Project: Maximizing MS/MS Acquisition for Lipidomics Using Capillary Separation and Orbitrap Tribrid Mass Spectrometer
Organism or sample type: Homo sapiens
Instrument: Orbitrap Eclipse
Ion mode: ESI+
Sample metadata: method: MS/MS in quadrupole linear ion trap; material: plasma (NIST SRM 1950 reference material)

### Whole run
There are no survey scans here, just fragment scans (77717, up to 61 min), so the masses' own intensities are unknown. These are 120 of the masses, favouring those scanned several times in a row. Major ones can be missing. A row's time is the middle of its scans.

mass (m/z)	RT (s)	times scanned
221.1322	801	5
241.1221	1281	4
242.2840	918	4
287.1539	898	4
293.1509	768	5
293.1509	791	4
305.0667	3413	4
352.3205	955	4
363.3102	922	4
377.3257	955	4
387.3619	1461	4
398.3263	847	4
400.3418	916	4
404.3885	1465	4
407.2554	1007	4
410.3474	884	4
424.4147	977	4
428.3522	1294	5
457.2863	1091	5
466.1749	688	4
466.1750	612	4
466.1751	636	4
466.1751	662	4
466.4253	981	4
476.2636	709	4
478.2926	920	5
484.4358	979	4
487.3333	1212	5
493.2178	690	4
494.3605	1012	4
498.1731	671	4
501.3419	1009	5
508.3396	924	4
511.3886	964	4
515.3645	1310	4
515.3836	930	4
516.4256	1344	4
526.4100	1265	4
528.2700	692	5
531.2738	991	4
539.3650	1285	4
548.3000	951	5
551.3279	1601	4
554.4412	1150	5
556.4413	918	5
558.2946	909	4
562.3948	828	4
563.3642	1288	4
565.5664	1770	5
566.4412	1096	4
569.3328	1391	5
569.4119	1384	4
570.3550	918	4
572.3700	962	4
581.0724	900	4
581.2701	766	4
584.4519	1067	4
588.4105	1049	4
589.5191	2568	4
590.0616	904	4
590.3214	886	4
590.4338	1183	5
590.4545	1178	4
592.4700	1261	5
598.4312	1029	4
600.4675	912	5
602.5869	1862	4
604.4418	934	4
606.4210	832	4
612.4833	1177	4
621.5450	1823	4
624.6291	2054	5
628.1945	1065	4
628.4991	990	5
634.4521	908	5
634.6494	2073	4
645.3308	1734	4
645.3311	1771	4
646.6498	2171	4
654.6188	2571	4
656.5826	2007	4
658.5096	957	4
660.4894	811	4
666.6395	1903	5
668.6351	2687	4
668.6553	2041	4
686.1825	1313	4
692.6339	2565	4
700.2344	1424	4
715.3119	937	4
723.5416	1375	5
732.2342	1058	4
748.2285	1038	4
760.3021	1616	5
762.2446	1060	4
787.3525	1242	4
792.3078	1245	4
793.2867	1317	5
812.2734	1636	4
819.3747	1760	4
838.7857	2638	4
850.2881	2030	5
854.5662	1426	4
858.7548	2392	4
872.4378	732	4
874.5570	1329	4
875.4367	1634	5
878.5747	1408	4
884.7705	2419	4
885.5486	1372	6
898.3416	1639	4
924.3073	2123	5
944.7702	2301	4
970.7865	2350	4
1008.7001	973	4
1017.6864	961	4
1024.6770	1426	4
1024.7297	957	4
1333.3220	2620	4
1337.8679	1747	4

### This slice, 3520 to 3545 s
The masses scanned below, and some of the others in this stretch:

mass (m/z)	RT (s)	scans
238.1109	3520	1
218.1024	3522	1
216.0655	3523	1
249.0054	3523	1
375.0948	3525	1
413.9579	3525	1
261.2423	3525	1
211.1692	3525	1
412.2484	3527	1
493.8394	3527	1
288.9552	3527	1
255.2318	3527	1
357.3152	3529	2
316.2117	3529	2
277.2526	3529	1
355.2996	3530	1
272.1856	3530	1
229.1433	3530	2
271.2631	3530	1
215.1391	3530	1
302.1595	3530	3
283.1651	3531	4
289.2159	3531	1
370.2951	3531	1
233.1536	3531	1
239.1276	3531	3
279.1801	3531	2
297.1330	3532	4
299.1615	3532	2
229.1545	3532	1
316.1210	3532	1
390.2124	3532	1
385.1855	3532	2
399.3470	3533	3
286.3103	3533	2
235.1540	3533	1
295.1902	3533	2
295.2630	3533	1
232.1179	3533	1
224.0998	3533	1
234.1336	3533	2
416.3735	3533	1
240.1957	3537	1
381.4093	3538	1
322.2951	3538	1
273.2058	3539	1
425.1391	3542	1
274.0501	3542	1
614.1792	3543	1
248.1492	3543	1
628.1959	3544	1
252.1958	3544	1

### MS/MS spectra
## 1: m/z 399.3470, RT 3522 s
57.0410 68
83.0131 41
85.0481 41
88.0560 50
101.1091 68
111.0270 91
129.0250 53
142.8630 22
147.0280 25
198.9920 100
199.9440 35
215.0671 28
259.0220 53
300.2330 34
Best ion formula, uncertain: C24H47O4+. This scan alone may not settle the call. Much of the strong signal is not assigned to this ion.

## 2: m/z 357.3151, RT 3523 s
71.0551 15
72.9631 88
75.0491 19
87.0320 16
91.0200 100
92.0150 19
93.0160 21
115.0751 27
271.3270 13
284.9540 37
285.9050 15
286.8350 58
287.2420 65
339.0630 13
Formula: undetermined. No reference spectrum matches.

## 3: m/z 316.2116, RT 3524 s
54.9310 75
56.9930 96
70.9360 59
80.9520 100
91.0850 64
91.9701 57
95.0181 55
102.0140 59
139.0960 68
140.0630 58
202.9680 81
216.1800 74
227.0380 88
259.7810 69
Formula: undetermined. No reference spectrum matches.

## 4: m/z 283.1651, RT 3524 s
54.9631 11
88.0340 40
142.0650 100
Best ion formula, uncertain: C14H23N2O4+. This scan alone may not settle the call. Confidence 0.73.
Fragment ions: m/z 142.0650 C10H8N+
Chance of each structure for C7H11NO2 [2M+H]+: 1-morpholin-4-ylprop-2-en-1-one, C=CC(=O)N1CCOCC1 24% | not listed 76%

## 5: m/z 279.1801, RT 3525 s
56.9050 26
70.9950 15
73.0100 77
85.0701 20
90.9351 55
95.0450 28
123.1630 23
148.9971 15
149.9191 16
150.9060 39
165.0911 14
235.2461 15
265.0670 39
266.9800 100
Formula: undetermined. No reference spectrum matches.

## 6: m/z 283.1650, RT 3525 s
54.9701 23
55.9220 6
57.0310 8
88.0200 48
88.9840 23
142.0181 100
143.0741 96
Best ion formula, uncertain: C14H23N2O4+. This scan alone may not settle the call. Much of the strong signal is not assigned to this ion.

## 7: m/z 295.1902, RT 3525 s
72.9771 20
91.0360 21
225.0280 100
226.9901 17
Likely siloxane background ion. This scan alone may not settle the call. Confidence 0.93.

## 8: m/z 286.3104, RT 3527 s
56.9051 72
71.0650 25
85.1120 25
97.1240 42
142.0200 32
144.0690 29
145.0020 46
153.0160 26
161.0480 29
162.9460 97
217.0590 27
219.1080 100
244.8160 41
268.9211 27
Best ion formula, uncertain: C18H40NO+. Much of the strong signal is not assigned to this ion.

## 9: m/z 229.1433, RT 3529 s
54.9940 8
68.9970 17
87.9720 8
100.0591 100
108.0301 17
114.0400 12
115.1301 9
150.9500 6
Best ion formula, uncertain: C12H21O4+. Another ion of the same compound would help confirm this. Much of the strong signal is not assigned to this ion.

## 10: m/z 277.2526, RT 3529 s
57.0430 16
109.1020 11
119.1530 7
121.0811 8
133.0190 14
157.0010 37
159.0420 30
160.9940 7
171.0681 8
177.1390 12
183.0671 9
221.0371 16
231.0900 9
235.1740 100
Best ion formula, uncertain: C19H33O+. Much of the strong signal is not assigned to this ion.

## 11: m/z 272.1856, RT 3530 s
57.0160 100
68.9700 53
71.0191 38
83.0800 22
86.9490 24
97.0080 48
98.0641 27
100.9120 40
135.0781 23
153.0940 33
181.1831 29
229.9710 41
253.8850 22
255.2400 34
Best ion formula, uncertain: C14H26NO4+. Much of the strong signal is not assigned to this ion.

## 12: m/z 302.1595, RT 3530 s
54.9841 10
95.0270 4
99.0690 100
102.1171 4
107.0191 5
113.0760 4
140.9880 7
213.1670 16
Composition C14H24NO6+; not identified further. This scan alone may not settle the call.

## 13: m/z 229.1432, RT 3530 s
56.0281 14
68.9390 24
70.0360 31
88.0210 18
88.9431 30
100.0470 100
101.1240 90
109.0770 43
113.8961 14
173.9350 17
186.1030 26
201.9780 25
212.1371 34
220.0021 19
Best ion formula, uncertain: C12H21O4+. This scan alone may not settle the call. Much of the strong signal is not assigned to this ion.

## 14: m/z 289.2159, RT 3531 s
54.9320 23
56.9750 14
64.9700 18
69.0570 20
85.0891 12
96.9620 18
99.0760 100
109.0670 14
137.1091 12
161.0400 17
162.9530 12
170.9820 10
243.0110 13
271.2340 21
Best ion formula, uncertain: C19H29O2+. Much of the strong signal is not assigned to this ion.

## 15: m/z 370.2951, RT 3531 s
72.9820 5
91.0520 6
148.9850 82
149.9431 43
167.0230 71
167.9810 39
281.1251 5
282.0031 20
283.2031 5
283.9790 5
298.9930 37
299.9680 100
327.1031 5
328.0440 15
Best ion formula, uncertain: C21H40NO4+. Much of the strong signal is not assigned to this ion.

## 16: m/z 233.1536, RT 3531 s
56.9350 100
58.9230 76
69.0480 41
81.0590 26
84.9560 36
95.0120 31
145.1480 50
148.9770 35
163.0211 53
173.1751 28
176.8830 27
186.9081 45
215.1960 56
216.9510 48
Formula: undetermined. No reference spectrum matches.

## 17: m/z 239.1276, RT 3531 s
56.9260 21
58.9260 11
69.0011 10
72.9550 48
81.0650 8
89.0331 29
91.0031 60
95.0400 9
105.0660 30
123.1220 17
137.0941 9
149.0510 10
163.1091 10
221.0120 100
Best ion formula, uncertain: C13H19O4+. This scan alone may not settle the call.

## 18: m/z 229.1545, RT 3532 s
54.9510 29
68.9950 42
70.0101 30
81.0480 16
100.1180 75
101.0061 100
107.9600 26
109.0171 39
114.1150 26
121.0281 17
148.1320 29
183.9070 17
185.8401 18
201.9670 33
Best ion formula, uncertain: C11H21N2O3+. This scan alone may not settle the call. Much of the strong signal is not assigned to this ion.

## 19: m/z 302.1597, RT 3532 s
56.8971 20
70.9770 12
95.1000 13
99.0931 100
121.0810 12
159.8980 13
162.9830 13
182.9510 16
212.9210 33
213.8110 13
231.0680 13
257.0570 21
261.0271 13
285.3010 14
Composition C14H24NO6+; not identified further. This scan alone may not settle the call. Much of the strong signal is not assigned to this ion.

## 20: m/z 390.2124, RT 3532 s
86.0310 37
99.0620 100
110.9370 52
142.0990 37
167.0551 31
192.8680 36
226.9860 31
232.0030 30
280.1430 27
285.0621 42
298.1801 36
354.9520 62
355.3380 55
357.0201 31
Formula: undetermined. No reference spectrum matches.

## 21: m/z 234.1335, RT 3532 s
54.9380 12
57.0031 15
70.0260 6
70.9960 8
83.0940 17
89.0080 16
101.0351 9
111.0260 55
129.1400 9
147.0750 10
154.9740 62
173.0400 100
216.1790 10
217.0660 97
Best ion formula, uncertain: C10H20NO5+. Another ion of the same compound would help confirm this. Much of the strong signal is not assigned to this ion.

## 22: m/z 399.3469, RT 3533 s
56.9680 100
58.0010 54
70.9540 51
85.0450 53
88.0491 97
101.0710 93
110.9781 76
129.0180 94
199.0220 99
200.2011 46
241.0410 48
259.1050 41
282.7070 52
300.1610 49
Best ion formula, uncertain: C24H47O4+. This scan alone may not settle the call. Much of the strong signal is not assigned to this ion.

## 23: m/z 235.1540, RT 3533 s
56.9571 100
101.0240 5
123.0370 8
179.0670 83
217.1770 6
Composition C11H23O5+; not identified further. This scan alone may not settle the call.

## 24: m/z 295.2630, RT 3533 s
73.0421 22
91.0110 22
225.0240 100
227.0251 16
Likely siloxane background ion. This scan alone may not settle the call. Confidence 0.93.

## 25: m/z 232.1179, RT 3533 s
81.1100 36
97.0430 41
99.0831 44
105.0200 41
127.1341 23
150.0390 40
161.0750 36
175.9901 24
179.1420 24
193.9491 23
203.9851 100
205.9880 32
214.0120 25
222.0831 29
Formula: undetermined. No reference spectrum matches.

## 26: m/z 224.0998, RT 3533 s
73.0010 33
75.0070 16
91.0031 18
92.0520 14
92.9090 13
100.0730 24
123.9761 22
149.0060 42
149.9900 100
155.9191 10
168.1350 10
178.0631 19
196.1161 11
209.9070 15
Formula: undetermined. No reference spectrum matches.

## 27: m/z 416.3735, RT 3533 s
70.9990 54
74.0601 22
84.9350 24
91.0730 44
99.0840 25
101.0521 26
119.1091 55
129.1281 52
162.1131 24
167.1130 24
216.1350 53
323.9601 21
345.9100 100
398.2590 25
Best ion formula, uncertain: C24H50NO4+. Much of the strong signal is not assigned to this ion.

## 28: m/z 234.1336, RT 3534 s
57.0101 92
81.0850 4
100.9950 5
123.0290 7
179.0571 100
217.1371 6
Best ion formula, uncertain: C10H20NO5+. Much of the strong signal is not assigned to this ion.

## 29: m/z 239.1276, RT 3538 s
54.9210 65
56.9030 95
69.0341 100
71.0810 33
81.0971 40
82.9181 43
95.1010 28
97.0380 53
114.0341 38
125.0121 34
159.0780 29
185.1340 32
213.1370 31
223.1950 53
Best ion formula, uncertain: C13H19O4+. Much of the strong signal is not assigned to this ion.

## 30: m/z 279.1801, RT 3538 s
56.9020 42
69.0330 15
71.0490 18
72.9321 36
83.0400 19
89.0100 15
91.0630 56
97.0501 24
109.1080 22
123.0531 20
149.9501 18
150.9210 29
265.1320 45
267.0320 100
Formula: undetermined. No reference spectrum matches.

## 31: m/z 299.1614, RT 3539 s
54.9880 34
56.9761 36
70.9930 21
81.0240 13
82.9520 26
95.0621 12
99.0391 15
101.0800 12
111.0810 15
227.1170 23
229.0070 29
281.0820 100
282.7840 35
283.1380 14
Best ion formula, uncertain: C17H24NaO3+. Another ion of the same compound would help confirm this.

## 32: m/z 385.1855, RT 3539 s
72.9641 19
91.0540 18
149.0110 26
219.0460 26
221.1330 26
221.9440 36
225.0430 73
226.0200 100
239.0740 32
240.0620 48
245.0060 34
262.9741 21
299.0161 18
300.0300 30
Formula: undetermined. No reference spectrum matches.

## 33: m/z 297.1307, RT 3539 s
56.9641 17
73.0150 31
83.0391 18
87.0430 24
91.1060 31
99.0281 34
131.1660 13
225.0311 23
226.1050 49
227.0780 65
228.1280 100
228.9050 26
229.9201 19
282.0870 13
Best ion formula, uncertain: C13H22NaO6+. Another ion of the same compound would help confirm this. Much of the strong signal is not assigned to this ion.

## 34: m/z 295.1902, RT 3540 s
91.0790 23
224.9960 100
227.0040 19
Likely siloxane background ion. This scan alone may not settle the call. Confidence 0.93.

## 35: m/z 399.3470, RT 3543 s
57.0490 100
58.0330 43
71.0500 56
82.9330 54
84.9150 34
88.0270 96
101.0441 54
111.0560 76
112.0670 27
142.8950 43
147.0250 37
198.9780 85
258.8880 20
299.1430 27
Best ion formula, uncertain: C24H47O4+. Much of the strong signal is not assigned to this ion.

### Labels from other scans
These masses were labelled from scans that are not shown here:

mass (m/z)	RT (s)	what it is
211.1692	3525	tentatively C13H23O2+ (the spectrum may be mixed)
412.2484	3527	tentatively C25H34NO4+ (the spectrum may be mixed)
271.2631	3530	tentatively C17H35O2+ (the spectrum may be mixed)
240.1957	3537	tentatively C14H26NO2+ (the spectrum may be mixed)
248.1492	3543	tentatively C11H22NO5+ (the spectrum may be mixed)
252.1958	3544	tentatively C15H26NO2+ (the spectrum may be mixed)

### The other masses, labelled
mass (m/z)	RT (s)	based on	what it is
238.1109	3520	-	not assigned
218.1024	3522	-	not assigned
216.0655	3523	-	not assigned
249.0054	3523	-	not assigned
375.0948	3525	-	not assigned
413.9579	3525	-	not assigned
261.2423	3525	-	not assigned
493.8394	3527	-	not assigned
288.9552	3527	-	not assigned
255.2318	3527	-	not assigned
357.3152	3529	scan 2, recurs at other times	not assigned (perhaps background, or a peak's tail)
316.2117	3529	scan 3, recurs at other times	not assigned (perhaps background, or a peak's tail)
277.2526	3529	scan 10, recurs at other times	tentatively C19H33O+ (the spectrum may be mixed) (perhaps background, or a peak's tail)
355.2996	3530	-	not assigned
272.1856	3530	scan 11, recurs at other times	tentatively C14H26NO4+ (the spectrum may be mixed) (perhaps background, or a peak's tail)
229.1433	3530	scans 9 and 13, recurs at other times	tentatively C12H21O4+ (the spectrum may be mixed) (perhaps background, or a peak's tail)
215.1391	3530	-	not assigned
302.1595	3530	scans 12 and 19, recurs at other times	probably C14H24NO6+ (perhaps background, or a peak's tail)
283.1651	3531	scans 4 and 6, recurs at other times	tentatively C14H23N2O4+ (perhaps background, or a peak's tail)
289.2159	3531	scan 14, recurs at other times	tentatively C19H29O2+ (the spectrum may be mixed) (perhaps background, or a peak's tail)
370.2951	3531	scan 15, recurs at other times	tentatively C21H40NO4+ (the spectrum may be mixed) (perhaps background, or a peak's tail)
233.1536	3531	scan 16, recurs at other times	not assigned (perhaps background, or a peak's tail)
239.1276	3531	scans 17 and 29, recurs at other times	tentatively C13H19O4+ (perhaps background, or a peak's tail)
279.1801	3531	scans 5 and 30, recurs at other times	not assigned (perhaps background, or a peak's tail)
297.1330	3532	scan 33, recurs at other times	tentatively C13H22NaO6+ (the spectrum may be mixed) (perhaps background, or a peak's tail)
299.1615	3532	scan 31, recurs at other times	tentatively C17H24NaO3+ (perhaps background, or a peak's tail)
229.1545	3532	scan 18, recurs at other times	tentatively C11H21N2O3+ (the spectrum may be mixed) (perhaps background, or a peak's tail)
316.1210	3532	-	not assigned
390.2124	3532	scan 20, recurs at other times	not assigned (perhaps background, or a peak's tail)
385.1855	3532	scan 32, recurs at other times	not assigned (perhaps background, or a peak's tail)
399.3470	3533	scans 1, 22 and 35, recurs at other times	tentatively C24H47O4+ (the spectrum may be mixed) (perhaps background, or a peak's tail)
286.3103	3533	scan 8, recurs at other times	tentatively C18H40NO+ (the spectrum may be mixed) (perhaps background, or a peak's tail)
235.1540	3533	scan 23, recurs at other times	probably C11H23O5+ (perhaps background, or a peak's tail)
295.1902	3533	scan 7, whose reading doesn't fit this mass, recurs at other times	not assigned (perhaps background, or a peak's tail)
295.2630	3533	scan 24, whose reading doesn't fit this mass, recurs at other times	not assigned (perhaps background, or a peak's tail)
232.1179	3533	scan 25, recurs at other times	not assigned (perhaps background, or a peak's tail)
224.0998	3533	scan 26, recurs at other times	not assigned (perhaps background, or a peak's tail)
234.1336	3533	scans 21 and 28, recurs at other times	tentatively C10H20NO5+ (the spectrum may be mixed) (perhaps background, or a peak's tail)
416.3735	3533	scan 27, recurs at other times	tentatively C24H50NO4+ (the spectrum may be mixed) (perhaps background, or a peak's tail)
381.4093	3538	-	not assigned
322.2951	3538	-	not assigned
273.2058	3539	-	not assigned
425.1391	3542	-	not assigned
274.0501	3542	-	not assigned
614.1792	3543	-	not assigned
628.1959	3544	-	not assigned